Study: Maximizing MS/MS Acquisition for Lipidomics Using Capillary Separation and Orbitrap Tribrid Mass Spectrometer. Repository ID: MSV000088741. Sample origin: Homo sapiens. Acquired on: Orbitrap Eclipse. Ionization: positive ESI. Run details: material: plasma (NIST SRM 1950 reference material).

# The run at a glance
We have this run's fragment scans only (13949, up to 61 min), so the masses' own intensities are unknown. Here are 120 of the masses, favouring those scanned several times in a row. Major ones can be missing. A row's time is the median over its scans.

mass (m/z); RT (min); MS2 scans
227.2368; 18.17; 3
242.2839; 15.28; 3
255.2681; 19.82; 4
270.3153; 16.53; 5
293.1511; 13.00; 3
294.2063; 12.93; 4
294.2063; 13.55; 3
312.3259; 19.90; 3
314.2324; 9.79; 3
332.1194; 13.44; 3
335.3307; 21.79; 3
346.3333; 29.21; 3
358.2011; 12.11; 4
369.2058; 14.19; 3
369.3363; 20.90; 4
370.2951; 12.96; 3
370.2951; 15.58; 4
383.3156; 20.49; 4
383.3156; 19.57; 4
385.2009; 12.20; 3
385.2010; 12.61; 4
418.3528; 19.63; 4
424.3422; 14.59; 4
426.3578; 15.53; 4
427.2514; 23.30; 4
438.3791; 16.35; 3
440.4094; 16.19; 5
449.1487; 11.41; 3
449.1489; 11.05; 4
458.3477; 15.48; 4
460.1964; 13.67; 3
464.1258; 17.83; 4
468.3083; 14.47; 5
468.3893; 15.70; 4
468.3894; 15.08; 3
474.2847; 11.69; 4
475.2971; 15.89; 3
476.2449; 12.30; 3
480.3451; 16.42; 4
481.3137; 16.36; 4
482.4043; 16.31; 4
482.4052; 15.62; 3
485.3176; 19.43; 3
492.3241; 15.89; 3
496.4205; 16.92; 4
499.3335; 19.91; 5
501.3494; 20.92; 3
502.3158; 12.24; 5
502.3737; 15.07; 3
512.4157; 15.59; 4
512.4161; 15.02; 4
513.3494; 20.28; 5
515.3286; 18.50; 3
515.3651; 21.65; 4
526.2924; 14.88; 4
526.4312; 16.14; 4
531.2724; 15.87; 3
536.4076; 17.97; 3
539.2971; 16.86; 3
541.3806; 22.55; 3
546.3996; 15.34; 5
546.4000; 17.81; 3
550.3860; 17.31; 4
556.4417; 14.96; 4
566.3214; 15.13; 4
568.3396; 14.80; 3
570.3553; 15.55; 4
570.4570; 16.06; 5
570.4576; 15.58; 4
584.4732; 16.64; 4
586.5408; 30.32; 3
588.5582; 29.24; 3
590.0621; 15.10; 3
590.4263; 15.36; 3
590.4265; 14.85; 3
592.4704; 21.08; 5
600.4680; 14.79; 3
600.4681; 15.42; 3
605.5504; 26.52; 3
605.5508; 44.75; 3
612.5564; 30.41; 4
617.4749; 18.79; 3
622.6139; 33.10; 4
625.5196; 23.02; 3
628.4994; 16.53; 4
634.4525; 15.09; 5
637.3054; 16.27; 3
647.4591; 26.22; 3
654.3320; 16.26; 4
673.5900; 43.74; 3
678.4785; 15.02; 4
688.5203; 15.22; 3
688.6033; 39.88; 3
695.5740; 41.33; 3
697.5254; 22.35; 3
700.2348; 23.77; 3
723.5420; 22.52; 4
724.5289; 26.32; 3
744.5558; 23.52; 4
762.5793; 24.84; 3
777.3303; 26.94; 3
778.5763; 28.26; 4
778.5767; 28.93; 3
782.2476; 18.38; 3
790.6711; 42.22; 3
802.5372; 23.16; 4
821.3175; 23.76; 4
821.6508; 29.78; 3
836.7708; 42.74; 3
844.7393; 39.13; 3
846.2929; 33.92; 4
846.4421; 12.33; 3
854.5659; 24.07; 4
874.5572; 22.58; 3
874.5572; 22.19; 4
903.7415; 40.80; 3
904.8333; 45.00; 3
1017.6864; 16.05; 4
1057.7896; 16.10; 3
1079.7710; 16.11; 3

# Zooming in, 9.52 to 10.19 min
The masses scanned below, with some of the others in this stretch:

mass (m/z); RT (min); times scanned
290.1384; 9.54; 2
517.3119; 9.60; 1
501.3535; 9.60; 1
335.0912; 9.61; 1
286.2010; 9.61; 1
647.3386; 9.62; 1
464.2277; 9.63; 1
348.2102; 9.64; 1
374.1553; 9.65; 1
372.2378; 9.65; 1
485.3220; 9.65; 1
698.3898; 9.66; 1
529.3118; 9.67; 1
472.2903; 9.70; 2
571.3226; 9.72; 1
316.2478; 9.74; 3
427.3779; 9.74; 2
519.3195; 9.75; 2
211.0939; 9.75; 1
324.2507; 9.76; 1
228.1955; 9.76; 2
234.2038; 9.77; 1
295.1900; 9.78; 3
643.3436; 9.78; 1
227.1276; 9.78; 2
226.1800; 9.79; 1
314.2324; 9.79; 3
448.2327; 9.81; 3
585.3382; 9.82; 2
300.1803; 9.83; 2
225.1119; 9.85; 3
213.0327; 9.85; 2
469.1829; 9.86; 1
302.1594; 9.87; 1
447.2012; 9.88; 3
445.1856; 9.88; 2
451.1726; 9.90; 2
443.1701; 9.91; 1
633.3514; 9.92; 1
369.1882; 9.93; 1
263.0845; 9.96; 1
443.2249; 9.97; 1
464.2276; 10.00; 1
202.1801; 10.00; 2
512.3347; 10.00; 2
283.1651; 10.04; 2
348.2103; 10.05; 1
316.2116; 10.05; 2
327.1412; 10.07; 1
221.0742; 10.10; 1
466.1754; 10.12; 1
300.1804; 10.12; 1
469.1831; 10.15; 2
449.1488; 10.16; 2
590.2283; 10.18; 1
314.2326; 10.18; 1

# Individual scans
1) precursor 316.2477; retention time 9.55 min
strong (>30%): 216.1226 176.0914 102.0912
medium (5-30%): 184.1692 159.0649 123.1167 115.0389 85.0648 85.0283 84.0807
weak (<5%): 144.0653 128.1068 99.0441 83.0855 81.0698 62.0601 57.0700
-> Ion formula C17H34NO4+; adduct and structure open. Likely class: Fatty Acyls.
Peak assignments:
216.1226: C10H18NO4+ (C7H16 lost)
184.1692: C11H22NO+ (C6H12O3 lost)
176.0914: C7H14NO4+ (C10H20 lost)
159.0649: C7H11O4+ (C10H23N lost)
123.1167: C9H15+ (C8H19NO4 lost)
115.0389: C5H7O3+
102.0912: C5H12NO+
85.0648: C5H9O+
85.0283: C4H5O2+
84.0807: C5H10N+
81.0698: C6H9+

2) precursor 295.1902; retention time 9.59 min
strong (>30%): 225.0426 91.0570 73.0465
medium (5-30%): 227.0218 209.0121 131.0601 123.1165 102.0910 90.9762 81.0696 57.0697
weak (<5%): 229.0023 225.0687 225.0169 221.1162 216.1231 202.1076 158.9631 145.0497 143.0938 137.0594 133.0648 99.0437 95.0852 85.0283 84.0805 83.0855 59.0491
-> Reads as siloxane background ion.

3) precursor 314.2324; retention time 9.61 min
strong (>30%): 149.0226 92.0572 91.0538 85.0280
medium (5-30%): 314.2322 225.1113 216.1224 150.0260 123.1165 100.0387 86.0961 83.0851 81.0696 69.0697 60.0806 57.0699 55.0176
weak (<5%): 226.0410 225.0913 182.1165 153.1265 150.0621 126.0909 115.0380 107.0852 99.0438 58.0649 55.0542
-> By mass alone: 123.1165 C9H15+, 100.0387 C4H6NO2+, 91.0538 C7H7+, 86.0961 C5H12N+, 85.0280 C4H5O2+, 83.0851 C6H11+, 81.0696 C6H9+, 69.0697 C5H9+, 60.0806 C3H10N+, 57.0699 C4H9+, 55.0176 C3H3O+. Possible markers: 91.0538 (benzyl or tropylium), 85.0280 (the acylcarnitine marker). No formula scored well. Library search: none.

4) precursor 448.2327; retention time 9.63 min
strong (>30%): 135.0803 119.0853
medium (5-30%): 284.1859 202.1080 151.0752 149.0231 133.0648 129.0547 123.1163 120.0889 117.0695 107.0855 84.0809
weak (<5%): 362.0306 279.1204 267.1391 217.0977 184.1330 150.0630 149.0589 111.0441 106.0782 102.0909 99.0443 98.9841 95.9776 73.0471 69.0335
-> Tentative composition C24H34NO7+.
Peak assignments:
184.1330: C10H18NO2+
151.0752: C9H11O2+
149.0589: C9H9O2+
149.0231: C8H5O3+
135.0803: C9H11O+
133.0648: C9H9O+
129.0547: C6H9O3+
123.1163: C9H15+
119.0853: C9H11+
117.0695: C9H9+
111.0441: C6H7O2+
107.0855: C8H11+
69.0335: C4H5O+

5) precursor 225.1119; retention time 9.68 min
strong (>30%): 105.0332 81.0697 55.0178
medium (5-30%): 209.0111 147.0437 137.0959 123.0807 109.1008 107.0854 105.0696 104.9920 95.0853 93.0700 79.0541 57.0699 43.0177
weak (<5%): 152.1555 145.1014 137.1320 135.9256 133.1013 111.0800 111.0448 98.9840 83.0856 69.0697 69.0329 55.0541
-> Ion C12H17O4+, likely [M+H]+ of C12H16O4; structure open.
Chance of each structure for C12H16O4 [M+H]+:
(2-prop-2-enoyloxycyclohexyl) prop-2-enoate, C=CC(=O)OC1CCCCC1OC(=O)C=C, p=8%
(4-prop-2-enoyloxycyclohexyl) prop-2-enoate, C=CC(=O)OC1CCC(OC(=O)C=C)CC1, p=8%
(3-prop-2-enoyloxycyclohexyl) prop-2-enoate, C=CC(=O)OC1CCCC(OC(=O)C=C)C1, p=3%
none of these, p=81%
Peak assignments:
147.0437: C9H7O2+
137.1320: C10H17+ (C2O4 lost)
137.0959: C9H13O+ (C3H4O3 lost)
133.1013: C10H13+ (C2H4O4 lost)
123.0807: C8H11O+ (C4H6O3 lost)
111.0800: C7H11O+ (C5H6O3 lost)
109.1008: C8H13+ (C4H4O4 lost)
107.0854: C8H11+ (C4H6O4 lost)
105.0696: C8H9+ (C4H8O4 lost)
105.0332: C7H5O+ (C5H12O3 lost)
95.0853: C7H11+ (C5H6O4 lost)
93.0700: C7H9+ (C5H8O4 lost)
83.0856: C6H11+ (C6H6O4 lost)
81.0697: C6H9+ (C6H8O4 lost)
79.0541: C6H7+ (C6H10O4 lost)
69.0697: C5H9+ (C7H8O4 lost)
69.0329: C4H5O+ (C8H12O3 lost)
57.0699: C4H9+ (C8H8O4 lost)
55.0541: C4H7+ (C8H10O4 lost)
55.0178: C3H3O+ (C9H14O3 lost)
43.0177: C2H3O+ (C10H14O3 lost)

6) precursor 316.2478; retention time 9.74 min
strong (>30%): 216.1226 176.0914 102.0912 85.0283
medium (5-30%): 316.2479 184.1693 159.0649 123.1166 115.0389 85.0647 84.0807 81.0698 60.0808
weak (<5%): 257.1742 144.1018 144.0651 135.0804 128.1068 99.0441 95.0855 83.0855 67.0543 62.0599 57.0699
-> Level 3: CAR 10:0 | C17H33NO4 | [M+H]+.
Peak assignments:
316.2479: precursor
257.1742: C14H25O4+ (C3H9N lost)
216.1226: C10H18NO4+ (C7H16 lost)
184.1693: C11H22NO+ (C6H12O3 lost)
176.0914: C7H14NO4+ (C10H20 lost)
159.0649: C7H11O4+ (C10H23N lost)
128.1068: C7H14NO+ (C10H20O3 lost)
123.1166: C9H15+ (C8H19NO4 lost)
115.0389: C5H7O3+
102.0912: C5H12NO+
85.0647: C5H9O+
85.0283: C4H5O2+
84.0807: C5H10N+
81.0698: C6H9+
60.0808: C3H10N+
57.0699: C4H9+

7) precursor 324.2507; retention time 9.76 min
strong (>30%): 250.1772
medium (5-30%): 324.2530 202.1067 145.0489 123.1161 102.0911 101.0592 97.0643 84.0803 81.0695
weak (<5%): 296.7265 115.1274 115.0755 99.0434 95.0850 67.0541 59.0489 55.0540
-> By mass alone: 123.1161 C9H15+, 102.0911 C5H12NO+, 101.0592 C5H9O2+, 97.0643 C6H9O+, 84.0803 C5H10N+, 81.0695 C6H9+. No formula scored well. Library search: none.

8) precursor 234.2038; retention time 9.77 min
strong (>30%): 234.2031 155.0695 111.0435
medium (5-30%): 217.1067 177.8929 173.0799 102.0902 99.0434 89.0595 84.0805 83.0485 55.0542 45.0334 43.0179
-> No formula scored well. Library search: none.

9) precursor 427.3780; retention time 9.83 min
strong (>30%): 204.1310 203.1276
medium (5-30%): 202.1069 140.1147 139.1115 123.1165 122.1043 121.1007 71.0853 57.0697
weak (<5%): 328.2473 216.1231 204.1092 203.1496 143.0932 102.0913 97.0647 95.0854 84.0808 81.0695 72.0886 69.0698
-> Ion C26H51O4+, likely [M+H]+ of C26H50O4; structure open. Likely class: Fatty Acyls.
Peak assignments:
203.1276: C10H19O4+
139.1115: C9H15O+
123.1165: C9H15+
121.1007: C9H13+
81.0695: C6H9+
71.0853: C5H11+
57.0697: C4H9+

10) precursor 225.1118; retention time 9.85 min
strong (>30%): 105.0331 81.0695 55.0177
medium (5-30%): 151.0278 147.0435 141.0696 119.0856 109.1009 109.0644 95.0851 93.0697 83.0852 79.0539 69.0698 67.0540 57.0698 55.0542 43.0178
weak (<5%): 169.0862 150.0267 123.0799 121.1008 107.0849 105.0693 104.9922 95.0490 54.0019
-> Ion formula C12H17O4+; adduct and structure open.
Peak assignments:
169.0862: C9H13O3+ (C3H4O lost)
147.0435: C9H7O2+
141.0696: C11H9+
123.0799: C8H11O+ (C4H6O3 lost)
121.1008: C9H13+ (C3H4O4 lost)
119.0856: C9H11+ (C3H6O4 lost)
109.1009: C8H13+ (C4H4O4 lost)
109.0644: C7H9O+ (C5H8O3 lost)
105.0331: C7H5O+ (C5H12O3 lost)
95.0851: C7H11+ (C5H6O4 lost)
95.0490: C6H7O+ (C6H10O3 lost)
93.0697: C7H9+ (C5H8O4 lost)
83.0852: C6H11+ (C6H6O4 lost)
81.0695: C6H9+ (C6H8O4 lost)
79.0539: C6H7+ (C6H10O4 lost)
69.0698: C5H9+ (C7H8O4 lost)
67.0540: C5H7+ (C7H10O4 lost)
57.0698: C4H9+ (C8H8O4 lost)
55.0542: C4H7+ (C8H10O4 lost)
55.0177: C3H3O+ (C9H14O3 lost)
43.0178: C2H3O+ (C10H14O3 lost)

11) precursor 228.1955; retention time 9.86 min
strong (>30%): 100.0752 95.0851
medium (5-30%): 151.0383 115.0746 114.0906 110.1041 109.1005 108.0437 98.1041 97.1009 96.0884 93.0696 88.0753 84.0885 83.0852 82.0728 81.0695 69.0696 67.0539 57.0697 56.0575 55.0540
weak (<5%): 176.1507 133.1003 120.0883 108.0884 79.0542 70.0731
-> Ion formula C13H26NO2+; adduct and structure open.
Peak assignments:
133.1003: C10H13+
115.0746: C6H11O2+ (C7H15N lost)
114.0906: C6H12NO+ (C7H14O lost)
109.1005: C8H13+ (C5H13NO2 lost)
100.0752: C5H10NO+ (C8H16O lost)
97.1009: C7H13+ (C6H13NO2 lost)
95.0851: C7H11+ (C6H15NO2 lost)
93.0696: C7H9+
88.0753: C4H10NO+ (C9H16O lost)
83.0852: C6H11+ (C7H15NO2 lost)
81.0695: C6H9+ (C7H17NO2 lost)
69.0696: C5H9+ (C8H17NO2 lost)
67.0539: C5H7+ (C8H19NO2 lost)
57.0697: C4H9+ (C9H17NO2 lost)
55.0540: C4H7+ (C9H19NO2 lost)

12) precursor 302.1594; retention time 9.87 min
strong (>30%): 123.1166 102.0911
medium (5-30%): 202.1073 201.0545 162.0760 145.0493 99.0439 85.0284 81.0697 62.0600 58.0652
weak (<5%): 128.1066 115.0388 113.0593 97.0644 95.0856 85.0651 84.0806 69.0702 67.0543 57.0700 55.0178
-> Ion formula C14H24NO6+; adduct and structure open.
Peak assignments:
202.1073: C9H16NO4+ (C5H8O2 lost)
162.0760: C6H12NO4+ (C8H12O2 lost)
145.0493: C6H9O4+ (C8H15NO2 lost)
123.1166: C9H15+ (C5H9NO6 lost)
102.0911: C5H12NO+
99.0439: C5H7O2+
85.0651: C5H9O+
85.0284: C4H5O2+
84.0806: C5H10N+
81.0697: C6H9+
62.0600: C2H8NO+
58.0652: C3H8N+
57.0700: C4H9+

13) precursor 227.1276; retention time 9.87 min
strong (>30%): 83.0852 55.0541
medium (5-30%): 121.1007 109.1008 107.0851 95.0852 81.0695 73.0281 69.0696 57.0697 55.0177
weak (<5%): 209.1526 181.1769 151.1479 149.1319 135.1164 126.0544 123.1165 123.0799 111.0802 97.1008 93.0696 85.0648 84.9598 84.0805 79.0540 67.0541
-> Ion C12H19O4+, likely [M+H]+ of C12H18O4; structure open.
Chance of each structure for C12H18O4 [M+H]+:
1,6-Bis(acryloyloxy)hexane, C=CC(=O)OCCCCCCOC(=O)C=C, p=46%
(3-methyl-5-prop-2-enoyloxypentyl) prop-2-enoate, C=CC(=O)OCCC(C)CCOC(=O)C=C, p=7%
2-prop-2-enoyloxyhexyl prop-2-enoate, C=CC(=O)OCC(CCCC)OC(=O)C=C, p=4%
5-prop-2-enoyloxyhexyl prop-2-enoate, C=CC(=O)OCCCCC(C)OC(=O)C=C, p=4%
none of these, p=39%
Peak assignments:
135.1164: C10H15+ (C2H4O4 lost)
123.0799: C8H11O+ (C4H8O3 lost)
121.1007: C9H13+ (C3H6O4 lost)
109.1008: C8H13+ (C4H6O4 lost)
107.0851: C8H11+ (C4H8O4 lost)
95.0852: C7H11+ (C5H8O4 lost)
93.0696: C7H9+ (C5H10O4 lost)
83.0852: C6H11+ (C6H8O4 lost)
81.0695: C6H9+ (C6H10O4 lost)
73.0281: C3H5O2+ (C9H14O2 lost)
69.0696: C5H9+ (C7H10O4 lost)
57.0697: C4H9+ (C8H10O4 lost)
55.0541: C4H7+ (C8H12O4 lost)
55.0177: C3H3O+ (C9H16O3 lost)

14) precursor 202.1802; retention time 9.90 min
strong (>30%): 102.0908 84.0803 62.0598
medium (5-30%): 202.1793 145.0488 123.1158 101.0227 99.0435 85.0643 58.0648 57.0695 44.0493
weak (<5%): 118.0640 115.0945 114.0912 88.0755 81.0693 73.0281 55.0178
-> Formula C11H23NO2, ion [M+H]+. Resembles 4-Hydroxy-1-(2-hydroxyethyl)-2,2,6,6-tetramethylpiperidine (CC1(C)CC(O)CC(C)(C)N1CCO) but not peak for peak; possibly an isomer.
Peak assignments:
202.1793: precursor
123.1158: C9H15+
102.0908: C5H12NO+ (C6H12O lost)
85.0643: C5H9O+ (C6H15NO lost)
84.0803: C5H10N+ (C6H14O2 lost)
81.0693: C6H9+
62.0598: C2H8NO+ (C9H16O lost)
58.0648: C3H8N+ (C8H16O2 lost)
57.0695: C4H9+ (C7H15NO2 lost)
44.0493: C2H6N+ (C9H18O2 lost)

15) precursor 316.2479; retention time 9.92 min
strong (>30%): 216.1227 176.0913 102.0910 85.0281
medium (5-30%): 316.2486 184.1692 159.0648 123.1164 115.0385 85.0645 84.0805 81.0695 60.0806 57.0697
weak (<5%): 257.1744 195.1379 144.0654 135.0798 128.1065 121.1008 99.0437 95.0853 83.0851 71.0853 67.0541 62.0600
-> CAR 10:0, C17H33NO4, [M+H]+; acylcarnitine by its class-specific fragments.
Peak assignments:
316.2486: precursor
216.1227: C10H18NO4+ (C7H16 lost)
184.1692: C11H22NO+ (C6H12O3 lost)
176.0913: C7H14NO4+ (C10H20 lost)
159.0648: C7H11O4+ (C10H23N lost)
128.1065: C7H14NO+ (C10H20O3 lost)
123.1164: C9H15+ (C8H19NO4 lost)
115.0385: C5H7O3+
102.0910: C5H12NO+
85.0645: C5H9O+
85.0281: C4H5O2+
84.0805: C5H10N+
81.0695: C6H9+
60.0806: C3H10N+
57.0697: C4H9+

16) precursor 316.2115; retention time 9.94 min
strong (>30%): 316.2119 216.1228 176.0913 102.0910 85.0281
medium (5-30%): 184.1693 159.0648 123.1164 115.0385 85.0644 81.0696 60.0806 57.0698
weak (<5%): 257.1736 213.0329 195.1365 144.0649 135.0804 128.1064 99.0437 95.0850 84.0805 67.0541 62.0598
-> acylcarnitine; CAR 9:1;O; C16H29NO5; [M+H]+.
Peak assignments:
316.2119: precursor
257.1736: C14H25O4+ (C2H5NO lost)
216.1228: C10H18NO4+ (C6H12O lost)
184.1693: C11H22NO+ (C5H8O4 lost)
176.0913: C7H14NO4+ (C9H16O lost)
159.0648: C7H11O4+ (C9H19NO lost)
123.1164: C9H15+ (C7H15NO5 lost)
115.0385: C5H7O3+
102.0910: C5H12NO+
85.0644: C5H9O+
85.0281: C4H5O2+
84.0805: C5H10N+
81.0696: C6H9+
62.0598: C2H8NO+
60.0806: C3H10N+
57.0698: C4H9+

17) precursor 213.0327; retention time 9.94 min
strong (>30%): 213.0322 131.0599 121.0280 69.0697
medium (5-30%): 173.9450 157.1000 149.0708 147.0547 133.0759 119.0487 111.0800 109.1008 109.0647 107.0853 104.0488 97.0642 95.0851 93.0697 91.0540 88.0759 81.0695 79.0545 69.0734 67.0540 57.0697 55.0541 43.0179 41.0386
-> Ion C8H9N2O3S+, likely [M+H]+ of C8H8N2O3S; structure open.
Chance of each structure for C8H8N2O3S [M+H]+:
6-methyl-1H-benzimidazole-2-sulfonic acid, Cc1ccc2nc(S(=O)(=O)O)[nH]c2c1, p=11%
4-methyl-1H-benzimidazole-2-sulfonic acid, Cc1cccc2[nH]c(S(=O)(=O)O)nc12, p=5%
none of these, p=84%
Peak assignments:
213.0322: precursor
149.0708: C8H9N2O+ (O2S lost)
147.0547: C8H7N2O+ (H2O2S lost)
133.0759: C8H9N2+ (SO3 lost)
131.0599: C8H7N2+ (H2O3S lost)
121.0280: C7H5O2+ (CH4N2OS lost)
119.0487: C8H7O+ (H2N2O2S lost)
109.0647: C7H9O+ (CN2O2S lost)
104.0488: C7H6N+ (CH3NO3S lost)
97.0642: C6H9O+ (C2N2O2S lost)
93.0697: C7H9+ (CN2O3S lost)
91.0540: C7H7+ (CH2N2O3S lost)
81.0695: C6H9+ (C2N2O3S lost)
79.0545: C6H7+ (C2H2N2O3S lost)
69.0697: C5H9+ (C3N2O3S lost)
67.0540: C5H7+ (C3H2N2O3S lost)
55.0541: C4H7+ (C4H2N2O3S lost)
43.0179: C2H3O+ (C6H6N2O2S lost)
41.0386: C3H5+ (C5H4N2O3S lost)

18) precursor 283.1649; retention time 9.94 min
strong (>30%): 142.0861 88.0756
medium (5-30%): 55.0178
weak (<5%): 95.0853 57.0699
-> Tentative composition C14H23N2O4+.
Peak assignments:
142.0861: C7H12NO2+ (C7H11NO2 lost)
88.0756: C4H10NO+ (C10H13NO3 lost)
55.0178: C3H3O+

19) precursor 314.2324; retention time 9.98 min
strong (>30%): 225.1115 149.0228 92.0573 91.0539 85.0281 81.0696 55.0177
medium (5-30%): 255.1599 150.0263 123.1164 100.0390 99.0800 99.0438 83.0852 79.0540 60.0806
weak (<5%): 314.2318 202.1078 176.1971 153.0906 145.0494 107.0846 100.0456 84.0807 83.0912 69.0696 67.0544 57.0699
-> Fragments are those of a acylcarnitine. Mass fits CAR 10:1, C17H31NO4, as [M+H]+.
Peak assignments:
314.2318: precursor
202.1078: C9H16NO4+ (C8H16 lost)
123.1164: C9H15+ (C8H17NO4 lost)
100.0390: C4H6NO2+
99.0800: C6H11O+
99.0438: C5H7O2+
91.0539: C7H7+
85.0281: C4H5O2+
83.0852: C6H11+
81.0696: C6H9+
79.0540: C6H7+
69.0696: C5H9+
60.0806: C3H10N+
57.0699: C4H9+
55.0177: C3H3O+

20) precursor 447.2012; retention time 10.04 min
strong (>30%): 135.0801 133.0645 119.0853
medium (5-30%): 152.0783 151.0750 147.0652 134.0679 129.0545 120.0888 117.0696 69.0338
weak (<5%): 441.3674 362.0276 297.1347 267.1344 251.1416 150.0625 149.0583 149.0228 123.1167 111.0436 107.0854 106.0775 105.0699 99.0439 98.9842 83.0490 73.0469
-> Ion formula C24H31O8+; adduct and structure open.
Chance of each structure for C24H30O8 [M+H]+:
COc1ccc(C2OC3COC(c4ccc(C)c(C)c4)OC3C(C(O)CO)O2)cc1OC, p=11%
COc1ccc(C2OCC3OC(c4ccc(C)c(C)c4)OC(C(O)CO)C3O2)cc1OC, p=9%
none of these, p=80%
Peak assignments:
151.0750: C9H11O2+
147.0652: C6H11O4+
135.0801: C9H11O+
133.0645: C9H9O+
129.0545: C6H9O3+
119.0853: C9H11+
117.0696: C9H9+
111.0436: C6H7O2+
107.0854: C8H11+
99.0439: C5H7O2+
69.0338: C4H5O+

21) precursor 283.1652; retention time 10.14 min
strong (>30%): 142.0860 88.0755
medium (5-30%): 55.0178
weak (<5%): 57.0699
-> Tentative composition C14H23N2O4+.
Peak assignments:
142.0860: C7H12NO2+ (C7H11NO2 lost)
88.0755: C4H10NO+ (C10H13NO3 lost)
55.0178: C3H3O+

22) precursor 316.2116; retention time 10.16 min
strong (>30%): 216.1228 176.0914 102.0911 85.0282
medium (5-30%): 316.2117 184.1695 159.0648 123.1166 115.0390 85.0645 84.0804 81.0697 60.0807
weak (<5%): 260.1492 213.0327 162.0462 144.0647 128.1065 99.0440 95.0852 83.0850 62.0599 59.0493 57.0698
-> Level 3: CAR 9:1;O | C16H29NO5 | [M+H]+. Only the carbons, unsaturation and extra oxygens of the chain are known.
Peak assignments:
316.2117: precursor
216.1228: C10H18NO4+ (C6H12O lost)
184.1695: C11H22NO+ (C5H8O4 lost)
176.0914: C7H14NO4+ (C9H16O lost)
159.0648: C7H11O4+ (C9H19NO lost)
123.1166: C9H15+ (C7H15NO5 lost)
115.0390: C5H7O3+
102.0911: C5H12NO+
85.0645: C5H9O+
85.0282: C4H5O2+
84.0804: C5H10N+
81.0697: C6H9+
60.0807: C3H10N+

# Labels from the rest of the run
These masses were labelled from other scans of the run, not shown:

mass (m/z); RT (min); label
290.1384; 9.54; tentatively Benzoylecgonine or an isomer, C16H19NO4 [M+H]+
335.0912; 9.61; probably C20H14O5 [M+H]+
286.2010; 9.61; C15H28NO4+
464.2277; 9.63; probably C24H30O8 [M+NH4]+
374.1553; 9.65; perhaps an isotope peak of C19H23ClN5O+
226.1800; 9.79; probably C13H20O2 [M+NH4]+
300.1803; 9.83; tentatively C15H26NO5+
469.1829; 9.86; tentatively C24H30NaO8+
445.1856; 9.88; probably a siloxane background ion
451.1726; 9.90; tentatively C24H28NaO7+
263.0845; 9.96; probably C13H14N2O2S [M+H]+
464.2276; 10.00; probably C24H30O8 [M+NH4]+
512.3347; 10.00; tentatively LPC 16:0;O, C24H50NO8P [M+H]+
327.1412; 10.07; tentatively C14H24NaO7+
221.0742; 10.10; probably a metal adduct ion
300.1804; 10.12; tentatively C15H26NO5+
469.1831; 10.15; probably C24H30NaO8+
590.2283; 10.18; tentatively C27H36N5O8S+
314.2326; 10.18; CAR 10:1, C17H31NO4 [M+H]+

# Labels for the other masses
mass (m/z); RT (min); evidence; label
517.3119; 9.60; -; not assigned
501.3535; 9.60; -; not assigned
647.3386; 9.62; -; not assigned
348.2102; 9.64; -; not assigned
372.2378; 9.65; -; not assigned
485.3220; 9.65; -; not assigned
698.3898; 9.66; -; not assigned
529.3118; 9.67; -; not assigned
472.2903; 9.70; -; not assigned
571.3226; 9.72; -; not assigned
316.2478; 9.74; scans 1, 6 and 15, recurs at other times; CAR 10:0, C17H33NO4 [M+H]+ (perhaps background, or a peak's tail)
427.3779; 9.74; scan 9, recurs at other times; probably C26H50O4 [M+H]+ (perhaps background, or a peak's tail)
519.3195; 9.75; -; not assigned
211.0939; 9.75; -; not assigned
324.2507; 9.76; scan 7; not assigned
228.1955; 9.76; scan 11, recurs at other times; C13H26NO2+ (perhaps background, or a peak's tail)
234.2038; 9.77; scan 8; not assigned
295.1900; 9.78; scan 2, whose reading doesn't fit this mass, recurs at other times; not assigned (perhaps background, or a peak's tail)
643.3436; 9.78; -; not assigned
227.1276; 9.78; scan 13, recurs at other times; probably C12H18O4 [M+H]+ (perhaps background, or a peak's tail)
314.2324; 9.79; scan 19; CAR 10:1, C17H31NO4 [M+H]+
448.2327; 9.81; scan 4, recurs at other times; tentatively C24H34NO7+ (perhaps background, or a peak's tail)
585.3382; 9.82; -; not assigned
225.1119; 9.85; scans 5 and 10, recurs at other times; probably C12H16O4 [M+H]+ (perhaps background, or a peak's tail)
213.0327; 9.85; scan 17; probably C8H8N2O3S [M+H]+
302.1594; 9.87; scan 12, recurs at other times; C14H24NO6+ (perhaps background, or a peak's tail)
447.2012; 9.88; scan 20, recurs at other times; C24H31O8+ (perhaps background, or a peak's tail)
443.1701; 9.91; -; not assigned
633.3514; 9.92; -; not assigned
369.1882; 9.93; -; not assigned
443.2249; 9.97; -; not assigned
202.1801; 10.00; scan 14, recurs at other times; tentatively 4-Hydroxy-1-(2-hydroxyethyl)-2,2,6,6-tetramethylpiperidine or an isomer, C11H23NO2 [M+H]+, usually a lab contaminant (perhaps background, or a peak's tail)
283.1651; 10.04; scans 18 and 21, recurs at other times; tentatively C14H23N2O4+ (perhaps background, or a peak's tail)
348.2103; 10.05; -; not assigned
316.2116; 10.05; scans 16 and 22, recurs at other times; CAR 9:1;O, C16H29NO5 [M+H]+ (perhaps background, or a peak's tail)
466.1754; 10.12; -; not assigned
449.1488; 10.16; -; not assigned